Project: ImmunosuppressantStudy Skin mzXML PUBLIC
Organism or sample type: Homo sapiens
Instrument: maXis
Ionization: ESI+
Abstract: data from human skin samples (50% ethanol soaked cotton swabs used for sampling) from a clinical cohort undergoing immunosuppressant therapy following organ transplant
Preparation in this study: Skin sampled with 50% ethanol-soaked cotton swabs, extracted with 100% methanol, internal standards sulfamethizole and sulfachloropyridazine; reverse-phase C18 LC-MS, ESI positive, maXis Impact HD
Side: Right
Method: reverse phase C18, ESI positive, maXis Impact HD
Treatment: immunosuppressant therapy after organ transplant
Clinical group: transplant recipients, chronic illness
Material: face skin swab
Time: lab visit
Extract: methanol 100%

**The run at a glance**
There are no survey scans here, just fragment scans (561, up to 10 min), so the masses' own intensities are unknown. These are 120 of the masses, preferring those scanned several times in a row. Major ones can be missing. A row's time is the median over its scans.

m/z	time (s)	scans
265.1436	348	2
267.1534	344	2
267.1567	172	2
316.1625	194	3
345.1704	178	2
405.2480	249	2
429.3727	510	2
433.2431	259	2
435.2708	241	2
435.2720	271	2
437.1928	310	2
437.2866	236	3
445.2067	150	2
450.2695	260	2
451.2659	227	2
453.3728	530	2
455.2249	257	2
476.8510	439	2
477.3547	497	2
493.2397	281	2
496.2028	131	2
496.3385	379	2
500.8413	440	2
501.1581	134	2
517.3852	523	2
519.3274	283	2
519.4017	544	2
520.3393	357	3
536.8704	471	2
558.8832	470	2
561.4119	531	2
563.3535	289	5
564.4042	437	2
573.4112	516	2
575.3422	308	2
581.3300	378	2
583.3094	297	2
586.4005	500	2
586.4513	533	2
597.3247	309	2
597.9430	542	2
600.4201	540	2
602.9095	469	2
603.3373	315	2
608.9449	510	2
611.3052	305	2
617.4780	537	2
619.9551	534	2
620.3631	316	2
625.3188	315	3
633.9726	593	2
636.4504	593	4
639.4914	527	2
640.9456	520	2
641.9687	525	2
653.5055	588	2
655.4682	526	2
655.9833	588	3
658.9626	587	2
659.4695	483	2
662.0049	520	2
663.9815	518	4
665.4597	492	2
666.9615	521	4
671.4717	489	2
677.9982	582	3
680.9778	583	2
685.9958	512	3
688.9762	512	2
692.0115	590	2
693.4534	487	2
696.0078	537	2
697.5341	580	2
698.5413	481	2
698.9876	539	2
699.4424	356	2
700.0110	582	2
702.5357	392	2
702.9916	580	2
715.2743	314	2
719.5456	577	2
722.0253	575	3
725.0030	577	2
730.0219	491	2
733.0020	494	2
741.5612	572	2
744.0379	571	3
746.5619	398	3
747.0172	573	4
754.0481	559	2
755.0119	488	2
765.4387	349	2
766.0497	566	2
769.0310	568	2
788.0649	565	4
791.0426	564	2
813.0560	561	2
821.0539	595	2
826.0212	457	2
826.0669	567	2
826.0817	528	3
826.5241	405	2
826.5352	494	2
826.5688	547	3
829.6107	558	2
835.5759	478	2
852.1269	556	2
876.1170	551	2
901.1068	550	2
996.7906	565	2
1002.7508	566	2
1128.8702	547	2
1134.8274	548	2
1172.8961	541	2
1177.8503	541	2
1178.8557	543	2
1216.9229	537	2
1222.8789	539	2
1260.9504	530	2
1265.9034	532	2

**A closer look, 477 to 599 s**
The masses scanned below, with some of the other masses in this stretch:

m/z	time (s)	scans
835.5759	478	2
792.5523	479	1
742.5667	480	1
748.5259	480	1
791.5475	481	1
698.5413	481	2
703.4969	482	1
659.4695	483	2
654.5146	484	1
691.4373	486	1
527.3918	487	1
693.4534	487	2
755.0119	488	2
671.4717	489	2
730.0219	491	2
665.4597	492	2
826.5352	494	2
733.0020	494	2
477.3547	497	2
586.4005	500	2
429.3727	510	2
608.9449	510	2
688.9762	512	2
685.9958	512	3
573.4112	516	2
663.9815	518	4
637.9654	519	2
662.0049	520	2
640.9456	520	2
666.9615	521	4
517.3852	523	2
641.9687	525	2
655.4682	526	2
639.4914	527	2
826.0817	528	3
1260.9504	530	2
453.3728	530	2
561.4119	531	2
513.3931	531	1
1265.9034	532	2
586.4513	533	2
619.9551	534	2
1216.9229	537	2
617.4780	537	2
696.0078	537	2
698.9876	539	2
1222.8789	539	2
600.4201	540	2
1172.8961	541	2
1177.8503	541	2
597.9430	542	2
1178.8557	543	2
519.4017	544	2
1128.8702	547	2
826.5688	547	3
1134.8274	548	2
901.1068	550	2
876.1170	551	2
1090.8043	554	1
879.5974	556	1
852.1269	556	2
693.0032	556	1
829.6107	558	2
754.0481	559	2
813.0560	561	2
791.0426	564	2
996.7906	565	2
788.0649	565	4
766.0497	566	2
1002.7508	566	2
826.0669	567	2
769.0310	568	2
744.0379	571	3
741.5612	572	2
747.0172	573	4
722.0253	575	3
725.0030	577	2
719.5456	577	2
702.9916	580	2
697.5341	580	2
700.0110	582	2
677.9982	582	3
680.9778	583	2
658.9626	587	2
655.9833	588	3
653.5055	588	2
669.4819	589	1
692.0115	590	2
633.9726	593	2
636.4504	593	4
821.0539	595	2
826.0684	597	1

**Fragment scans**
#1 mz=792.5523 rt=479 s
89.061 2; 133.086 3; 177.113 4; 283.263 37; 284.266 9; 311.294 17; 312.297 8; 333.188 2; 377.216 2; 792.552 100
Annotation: Best ion formula, uncertain: C45H79NO8P+. A better scan would help confirm this.

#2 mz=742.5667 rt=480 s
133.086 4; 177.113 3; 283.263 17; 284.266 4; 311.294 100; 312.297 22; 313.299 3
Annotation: [M+NH4]+ of C38H76O12; a weak lead is CCCCCCCCCCCCCCCCCC(=O)OCCOCCOCCOCCOCCOCCOCCOCCOCCOCCO or something close to it. Class: Fatty Acyls.

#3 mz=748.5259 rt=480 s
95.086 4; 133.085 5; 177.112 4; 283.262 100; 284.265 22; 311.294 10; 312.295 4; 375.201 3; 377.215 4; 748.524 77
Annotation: Best ion formula, uncertain: C38H76NaO12+. What was isolated is the M+1 isotope of that ion.

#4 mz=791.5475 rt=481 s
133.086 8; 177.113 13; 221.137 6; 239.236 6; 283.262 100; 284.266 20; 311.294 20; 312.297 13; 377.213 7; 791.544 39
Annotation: Best ion formula, uncertain: C40H80NaO13+. Another ion of the same compound would help confirm this.
Peak assignments:
  177.113 = C8H17O4+
  239.236 = C16H31O+
  791.544 = C40H80NaO13+ (precursor)

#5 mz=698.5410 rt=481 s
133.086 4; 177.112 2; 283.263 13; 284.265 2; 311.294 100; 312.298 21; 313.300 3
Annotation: [M+NH4]+ of C36H72O11; a weak lead is CCCCCCCCCCCCCCCCCC(=O)OCCOCCOCCOCCOCCOCCOCCOCCOCCO or something close to it. Class: Fatty Acyls.

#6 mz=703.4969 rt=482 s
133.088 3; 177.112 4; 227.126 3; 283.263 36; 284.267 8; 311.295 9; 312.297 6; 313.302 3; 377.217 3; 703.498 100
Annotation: Elutes with scan 5, and the two masses fit one molecule, C36H72O11, as [M+NH4]+ there and [M+Na]+ here. So this ion is probably C36H72NaO11+.
Possible structures for C36H72O11 [M+Na]+ (probability):
  CCCCCCCCCCCCCCCCCC(=O)OCCOCCOCCOCCOCCOCCOCCOCCOCCO, p=0.38
  something else, p=0.62
Peak assignments:
  177.112 = C8H17O4+
  227.126 = C10H20NaO4+

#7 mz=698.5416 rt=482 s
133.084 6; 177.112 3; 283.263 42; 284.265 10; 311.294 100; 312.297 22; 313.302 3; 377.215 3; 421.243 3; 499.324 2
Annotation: Ion C36H76NO11+, likely [M+NH4]+ of C36H72O11; structure open. Class: Fatty Acyls.
Possible structures for C36H72O11 [M+NH4]+ (probability):
  CCCCCCCCCCCCCCCCCC(=O)OCCOCCOCCOCCOCCOCCOCCOCCOCCO, p=0.43
  something else, p=0.57

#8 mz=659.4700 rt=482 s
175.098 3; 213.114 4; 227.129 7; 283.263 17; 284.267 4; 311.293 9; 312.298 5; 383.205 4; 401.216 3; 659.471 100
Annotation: Best ion formula, uncertain: C34H68NaO10+. Another ion of the same compound would help confirm this.
Peak assignments:
  227.129 = C12H19O4+
  401.216 = C18H34NaO8+
  659.471 = C34H68NaO10+ (precursor)

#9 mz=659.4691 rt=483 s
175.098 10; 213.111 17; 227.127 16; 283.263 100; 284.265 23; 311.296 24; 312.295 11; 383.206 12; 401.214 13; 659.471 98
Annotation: Best ion formula, uncertain: C34H68NaO10+. Another ion of the same compound would help confirm this.
Peak assignments:
  213.111 = C9H18NaO4+
  401.214 = C18H34NaO8+
  659.471 = C34H68NaO10+ (precursor)

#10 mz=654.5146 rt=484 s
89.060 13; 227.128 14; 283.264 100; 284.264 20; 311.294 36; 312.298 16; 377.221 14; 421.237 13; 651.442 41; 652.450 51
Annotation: Best ion formula, uncertain: C34H72NO10+.
Possible structures for C34H68O10 [M+NH4]+ (probability):
  CCCCCCCCCCCCCCCCCC(=O)OCCOCCOCCOCCOCCOCCOCCOCCO, p=0.21
  CC(C)CCCCCCCCCCCCCCC(=O)OCCOCCOCCOCCOCCOCCOCCOCCO, p=0.04
  CCCCCCCCCCCCCCCC(=O)OCCOCCOCCOCCOCCOCCOCCOCCOCC, p=0.04
  something else, p=0.71
Peak assignments:
  227.128 = C12H19O4+

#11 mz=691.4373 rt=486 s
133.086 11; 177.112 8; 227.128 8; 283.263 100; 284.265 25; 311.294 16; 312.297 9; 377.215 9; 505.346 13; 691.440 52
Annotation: Best ion formula, uncertain: C37H64NaO10+.
Peak assignments:
  227.128 = C12H19O4+
  691.440 = C37H64NaO10+ (precursor)

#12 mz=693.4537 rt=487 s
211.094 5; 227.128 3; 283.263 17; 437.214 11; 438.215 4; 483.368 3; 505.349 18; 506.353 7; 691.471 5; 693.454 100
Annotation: Best ion formula, uncertain: C37H66NaO10+.
Peak assignments:
  211.094 = C9H16NaO4+
  227.128 = C12H19O4+
  437.214 = C21H34NaO8+
  693.454 = C37H66NaO10+ (precursor)

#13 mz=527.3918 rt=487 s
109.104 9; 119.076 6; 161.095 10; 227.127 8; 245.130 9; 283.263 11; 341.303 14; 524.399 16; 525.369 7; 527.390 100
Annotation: Best ion formula, uncertain: C28H56NaO7+. Class: Fatty Acyls. Another ion of the same compound would help confirm this.
Peak assignments:
  161.095 = C11H13O+
  341.303 = C21H41O3+
  527.390 = C28H56NaO7+ (precursor)

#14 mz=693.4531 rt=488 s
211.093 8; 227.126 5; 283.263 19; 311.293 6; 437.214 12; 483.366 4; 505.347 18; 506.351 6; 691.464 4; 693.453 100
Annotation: Best ion formula, uncertain: C37H66NaO10+.
Peak assignments:
  437.214 = C21H34NaO8+
  505.347 = C28H50NaO6+
  693.453 = C37H66NaO10+ (precursor)

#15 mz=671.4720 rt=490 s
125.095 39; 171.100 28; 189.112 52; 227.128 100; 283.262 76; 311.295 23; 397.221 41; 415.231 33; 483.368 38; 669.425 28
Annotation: Best ion formula, uncertain: C37H67O10+.
Peak assignments:
  125.095 = C8H13O+
  189.112 = C9H17O4+
  227.128 = C12H19O4+
  397.221 = C21H33O7+
  415.231 = C21H35O8+
  483.368 = C28H51O6+

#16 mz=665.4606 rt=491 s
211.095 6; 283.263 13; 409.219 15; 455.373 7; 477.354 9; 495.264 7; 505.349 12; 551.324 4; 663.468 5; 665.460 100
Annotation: Best ion formula, uncertain: C36H66NaO9+.
Peak assignments:
  211.095 = C9H16NaO4+
  409.219 = C20H34NaO7+
  477.354 = C27H50NaO5+
  505.349 = C28H50NaO6+
  665.460 = C36H66NaO9+ (precursor)

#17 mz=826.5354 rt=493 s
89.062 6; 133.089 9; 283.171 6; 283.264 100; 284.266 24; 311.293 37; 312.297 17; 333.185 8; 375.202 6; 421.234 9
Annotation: Best ion formula, uncertain: C44H76NO13+. A better scan would help confirm this.
Peak assignments:
  283.171 = C19H23O2+
  333.185 = C23H25O2+
  375.202 = C18H31O8+

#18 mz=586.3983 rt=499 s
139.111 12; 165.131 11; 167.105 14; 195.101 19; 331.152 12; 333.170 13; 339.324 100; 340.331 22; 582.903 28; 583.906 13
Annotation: No confident formula. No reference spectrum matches.

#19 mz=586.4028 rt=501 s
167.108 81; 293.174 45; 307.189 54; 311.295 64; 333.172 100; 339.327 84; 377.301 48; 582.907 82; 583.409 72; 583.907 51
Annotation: No confident formula. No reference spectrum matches.

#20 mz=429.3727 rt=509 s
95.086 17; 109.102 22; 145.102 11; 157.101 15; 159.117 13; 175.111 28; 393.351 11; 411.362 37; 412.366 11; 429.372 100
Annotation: Ion C29H49O2+, likely [M+H]+ of C29H48O2; structure open. Class: Steroids and steroid derivatives.
Possible structures for C29H48O2 [M+H]+ (probability):
  CCC(CCC(C)C1CCC2C3C(=O)C=C4CC(O)CCC4(C)C3CCC12C)C(C)C, p=0.25
  6alpha-hydroxystigmast-4-en-3-one, CCC(CCC(C)C1CCC2C3CC(O)C4=CC(=O)CCC4(C)C3CCC12C)C(C)C, p=0.11
  something else, p=0.64
Peak assignments:
  95.086 = C7H11+
  145.102 = C11H13+
  157.101 = C12H13+
  159.117 = C12H15+
  175.111 = C12H15O+
  393.351 = C29H45+
  411.362 = C29H47O+
  429.372 = C29H49O2+ (precursor)

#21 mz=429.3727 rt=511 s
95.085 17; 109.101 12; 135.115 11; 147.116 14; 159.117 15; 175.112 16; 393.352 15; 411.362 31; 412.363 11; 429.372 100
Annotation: [M+H]+ of C29H48O2; a weak lead is CCC(CCC(C)C1CCC2C3C(=O)C=C4CC(O)CCC4(C)C3CCC12C)C(C)C or something close to it. Class: Steroids and steroid derivatives.
Possible structures for C29H48O2 [M+H]+ (probability):
  CCC(CCC(C)C1CCC2C3C(=O)C=C4CC(O)CCC4(C)C3CCC12C)C(C)C, p=0.24
  6alpha-hydroxystigmast-4-en-3-one, CCC(CCC(C)C1CCC2C3CC(O)C4=CC(=O)CCC4(C)C3CCC12C)C(C)C, p=0.10
  CCC(CCC(C)C1CCC2C3C(C=O)=C4CC(O)CCC4(C)C3CCC12C)C(C)C, p=0.05
  something else, p=0.61
Peak assignments:
  95.085 = C7H11+
  109.101 = C8H13+
  147.116 = C11H15+
  159.117 = C12H15+
  175.112 = C12H15O+
  393.352 = C29H45+
  411.362 = C29H47O+
  429.372 = C29H49O2+ (precursor)

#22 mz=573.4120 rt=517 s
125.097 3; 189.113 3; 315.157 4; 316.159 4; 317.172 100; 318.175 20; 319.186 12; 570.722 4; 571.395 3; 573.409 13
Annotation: Ion C33H58NaO6+, likely [M+Na]+ of C33H58O6; structure open.
Peak assignments:
  315.157 = C17H24NaO4+
  317.172 = C17H26NaO4+
  573.409 = C33H58NaO6+ (precursor)

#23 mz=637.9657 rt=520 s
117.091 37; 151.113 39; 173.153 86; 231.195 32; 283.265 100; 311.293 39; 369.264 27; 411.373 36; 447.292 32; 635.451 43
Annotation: Low-mass fragments fit 151.113 C10H15O+. No confident formula. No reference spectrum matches.

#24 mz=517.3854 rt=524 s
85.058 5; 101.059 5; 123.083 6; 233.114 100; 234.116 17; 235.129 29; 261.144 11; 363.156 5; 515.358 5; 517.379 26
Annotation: Ion C30H54NaO5+, likely [M+Na]+ of C30H54O5; structure open. Another ion of the same compound would help confirm this.
Peak assignments:
  101.059 = C5H9O2+
  233.114 = C12H18NaO3+
  235.129 = C12H20NaO3+

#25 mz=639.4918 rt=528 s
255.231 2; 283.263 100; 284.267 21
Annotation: [M+K]+ of C36H72O6; probably 2-[2-[2-(2-dodecoxyethoxy)ethoxy]ethoxy]ethyl hexadecanoate, CCCCCCCCCCCCCCCC(=O)OCCOCCOCCOCCOCCCCCCCCCCCC or a near isomer.

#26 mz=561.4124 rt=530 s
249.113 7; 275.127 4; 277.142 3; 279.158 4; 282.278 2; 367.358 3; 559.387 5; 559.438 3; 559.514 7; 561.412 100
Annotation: Best ion formula, uncertain: C32H58NaO6+. Another ion of the same compound would help confirm this.

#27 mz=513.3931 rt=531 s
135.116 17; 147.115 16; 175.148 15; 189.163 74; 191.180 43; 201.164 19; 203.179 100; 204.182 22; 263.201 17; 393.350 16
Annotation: Composition C33H53O4+; not identified further. Class: Prenol lipids.
Peak assignments:
  135.116 = C10H15+
  175.148 = C13H19+
  189.163 = C14H21+
  191.180 = C14H23+
  201.164 = C15H21+
  203.179 = C15H23+
  263.201 = C17H27O2+
  393.350 = C29H45+

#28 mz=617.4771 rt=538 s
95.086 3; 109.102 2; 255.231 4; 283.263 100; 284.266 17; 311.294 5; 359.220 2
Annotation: Ranked ion formulas (unconfirmed): C38H65O6+, score 0.66. The first would be C38H64O6 as [M+H]+. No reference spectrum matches.

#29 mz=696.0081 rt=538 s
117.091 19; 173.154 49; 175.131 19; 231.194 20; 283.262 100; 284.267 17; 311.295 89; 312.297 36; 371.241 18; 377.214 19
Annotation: Low-mass fragments fit 117.091 C6H13O2+. No confident formula. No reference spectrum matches.

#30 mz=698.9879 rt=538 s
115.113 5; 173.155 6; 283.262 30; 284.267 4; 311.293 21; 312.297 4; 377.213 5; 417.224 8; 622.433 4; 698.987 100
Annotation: No confident formula. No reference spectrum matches.

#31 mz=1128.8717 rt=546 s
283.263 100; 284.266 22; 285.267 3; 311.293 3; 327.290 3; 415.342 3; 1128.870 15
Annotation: Best ion formula, uncertain: C60H122NO17+.
Possible structures for C60H118O17 [M+NH4]+ (probability):
  CCCCCCCCCCCCCCCC(=O)OCCOCCOCCOCCOCCOCCOCCOCCOCCOCCOCCOCCOCCOCCOC(=O)CCCCCCCCCCCCCCC (in silico), p=0.14
  something else, p=0.86

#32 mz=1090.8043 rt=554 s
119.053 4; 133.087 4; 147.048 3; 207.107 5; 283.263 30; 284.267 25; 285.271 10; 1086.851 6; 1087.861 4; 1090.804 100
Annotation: No confident formula. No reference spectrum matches.

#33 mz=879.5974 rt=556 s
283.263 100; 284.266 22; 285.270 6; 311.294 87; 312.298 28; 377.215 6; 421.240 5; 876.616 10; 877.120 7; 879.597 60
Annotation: Best ion formula, uncertain: C48H88KO11+. Another ion of the same compound would help confirm this.
Peak assignments:
  377.215 = C18H33O8+
  421.240 = C27H33O4+
  879.597 = C48H88KO11+ (precursor)

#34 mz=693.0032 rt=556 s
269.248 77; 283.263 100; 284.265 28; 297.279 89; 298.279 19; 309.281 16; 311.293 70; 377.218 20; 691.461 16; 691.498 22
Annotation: No confident formula. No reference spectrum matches.

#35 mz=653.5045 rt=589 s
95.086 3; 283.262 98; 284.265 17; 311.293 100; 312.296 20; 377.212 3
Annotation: Ranked ion formulas (unconfirmed): C35H75O6P2+, score 0.21; C42H70O3P+, score 0.09. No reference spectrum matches.

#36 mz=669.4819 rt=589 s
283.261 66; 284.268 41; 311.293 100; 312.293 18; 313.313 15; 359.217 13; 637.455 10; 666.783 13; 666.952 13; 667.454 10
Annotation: Mass differences fit CH4O to 637.455. No confident formula. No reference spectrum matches.

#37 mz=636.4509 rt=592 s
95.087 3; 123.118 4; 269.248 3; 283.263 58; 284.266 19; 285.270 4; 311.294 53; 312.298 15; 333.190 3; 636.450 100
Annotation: Low-mass fragments fit 123.118 C9H15+, 95.087 C7H11+. No confident formula. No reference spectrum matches.

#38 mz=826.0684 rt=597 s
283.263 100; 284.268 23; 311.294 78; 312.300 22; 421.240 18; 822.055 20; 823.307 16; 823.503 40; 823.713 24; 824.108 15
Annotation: No confident formula. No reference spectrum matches.

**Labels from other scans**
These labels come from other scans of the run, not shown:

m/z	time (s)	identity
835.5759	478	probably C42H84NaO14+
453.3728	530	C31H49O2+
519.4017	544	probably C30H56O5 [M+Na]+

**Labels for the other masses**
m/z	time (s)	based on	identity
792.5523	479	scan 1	tentatively C45H79NO8P+
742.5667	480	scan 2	tentatively CCCCCCCCCCCCCCCCCC(=O)OCCOCCOCCOCCOCCOCCOCCOCCOCCOCCO or an isomer, C38H76O12 [M+NH4]+, usually a lab contaminant
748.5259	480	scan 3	perhaps an isotope peak of C38H76NaO12+
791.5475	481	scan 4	tentatively C40H80NaO13+
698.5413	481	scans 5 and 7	tentatively CCCCCCCCCCCCCCCCCC(=O)OCCOCCOCCOCCOCCOCCOCCOCCOCCO or an isomer, C36H72O11 [M+NH4]+, usually a lab contaminant
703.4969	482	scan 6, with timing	probably [M+Na]+ of the molecule that gives 698.5413 (C36H72O11), usually a lab contaminant
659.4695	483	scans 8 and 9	tentatively C34H68NaO10+
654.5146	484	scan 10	tentatively C34H72NO10+
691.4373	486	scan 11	tentatively C37H64NaO10+
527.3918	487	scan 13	tentatively C28H56NaO7+
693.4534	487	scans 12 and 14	tentatively C37H66NaO10+
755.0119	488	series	probably an ethoxylated polymer, in a series with steps of C2H4O
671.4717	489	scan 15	tentatively C37H67O10+
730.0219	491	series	probably an ethoxylated polymer, in a series with steps of C2H4O
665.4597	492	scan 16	tentatively C36H66NaO9+
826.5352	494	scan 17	tentatively C44H76NO13+
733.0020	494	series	probably an ethoxylated polymer, in a series with steps of C2H4O
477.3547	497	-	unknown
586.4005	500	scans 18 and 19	unknown
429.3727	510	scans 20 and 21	tentatively CCC(CCC(C)C1CCC2C3C(=O)C=C4CC(O)CCC4(C)C3CCC12C)C(C)C or an isomer, C29H48O2 [M+H]+
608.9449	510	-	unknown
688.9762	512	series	probably an ethoxylated polymer, in a series with steps of C2H4O
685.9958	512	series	probably an ethoxylated polymer, in a series with steps of C2H4O
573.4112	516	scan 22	probably C33H58O6 [M+Na]+
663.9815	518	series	probably an ethoxylated polymer, in a series with steps of C2H4O
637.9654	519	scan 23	unknown
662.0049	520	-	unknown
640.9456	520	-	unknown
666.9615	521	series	probably an ethoxylated polymer, in a series with steps of C2H4O
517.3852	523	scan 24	probably C30H54O5 [M+Na]+
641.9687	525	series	probably an ethoxylated polymer, in a series with steps of C2H4O
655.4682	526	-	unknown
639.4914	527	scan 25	likely 2-[2-[2-(2-dodecoxyethoxy)ethoxy]ethoxy]ethyl hexadecanoate or an isomer, C36H72O6 [M+K]+, usually a lab contaminant
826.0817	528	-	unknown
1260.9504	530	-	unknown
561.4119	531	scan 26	tentatively C32H58NaO6+
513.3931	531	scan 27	C33H53O4+
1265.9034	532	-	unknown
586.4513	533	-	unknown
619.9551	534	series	probably an ethoxylated polymer, in a series with steps of C2H4O
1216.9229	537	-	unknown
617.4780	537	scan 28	unknown
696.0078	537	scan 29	unknown
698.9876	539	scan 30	unknown
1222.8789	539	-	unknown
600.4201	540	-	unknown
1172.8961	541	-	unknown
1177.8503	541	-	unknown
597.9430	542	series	probably an ethoxylated polymer, in a series with steps of C2H4O
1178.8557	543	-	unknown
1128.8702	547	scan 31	tentatively C60H122NO17+
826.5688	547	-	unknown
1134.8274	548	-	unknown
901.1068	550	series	probably an ethoxylated polymer, in a series with steps of C2H4O
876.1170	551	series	probably an ethoxylated polymer, in a series with steps of C2H4O
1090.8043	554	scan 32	unknown
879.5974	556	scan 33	tentatively C48H88KO11+
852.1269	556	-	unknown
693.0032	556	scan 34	unknown
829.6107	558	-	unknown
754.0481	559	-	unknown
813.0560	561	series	probably an ethoxylated polymer, in a series with steps of C2H4O
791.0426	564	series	probably an ethoxylated polymer, in a series with steps of C2H4O
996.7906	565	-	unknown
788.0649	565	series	probably an ethoxylated polymer, in a series with steps of C2H4O
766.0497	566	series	probably an ethoxylated polymer, in a series with steps of C2H4O
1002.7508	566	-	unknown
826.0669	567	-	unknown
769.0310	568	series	probably an ethoxylated polymer, in a series with steps of C2H4O
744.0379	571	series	probably an ethoxylated polymer, in a series with steps of C2H4O
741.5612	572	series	probably an ethoxylated polymer, in a series with steps of C2H4O
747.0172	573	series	probably an ethoxylated polymer, in a series with steps of C2H4O
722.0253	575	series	probably an ethoxylated polymer, in a series with steps of C2H4O
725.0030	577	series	probably an ethoxylated polymer, in a series with steps of C2H4O
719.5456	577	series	probably an ethoxylated polymer, in a series with steps of C2H4O
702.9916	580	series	probably an ethoxylated polymer, in a series with steps of C2H4O
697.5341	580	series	probably an ethoxylated polymer, in a series with steps of C2H4O
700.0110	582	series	probably an ethoxylated polymer, in a series with steps of C2H4O
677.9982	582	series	probably an ethoxylated polymer, in a series with steps of C2H4O
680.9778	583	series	probably an ethoxylated polymer, in a series with steps of C2H4O
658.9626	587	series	probably an ethoxylated polymer, in a series with steps of C2H4O
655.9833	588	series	probably an ethoxylated polymer, in a series with steps of C2H4O
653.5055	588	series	probably an ethoxylated polymer, in a series with steps of C2H4O
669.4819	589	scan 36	unknown
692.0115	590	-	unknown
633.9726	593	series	probably an ethoxylated polymer, in a series with steps of C2H4O
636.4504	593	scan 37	unknown
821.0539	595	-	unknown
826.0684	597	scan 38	unknown

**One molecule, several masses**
- At 481 s, 2 masses probably come from one molecule, tentatively CCCCCCCCCCCCCCCCCC(=O)OCCOCCOCCOCCOCCOCCOCCOCCOCCO or an isomer (C36H72O11), usually a lab contaminant: 698.5413 [M+NH4]+ and 703.4969 [M+Na]+.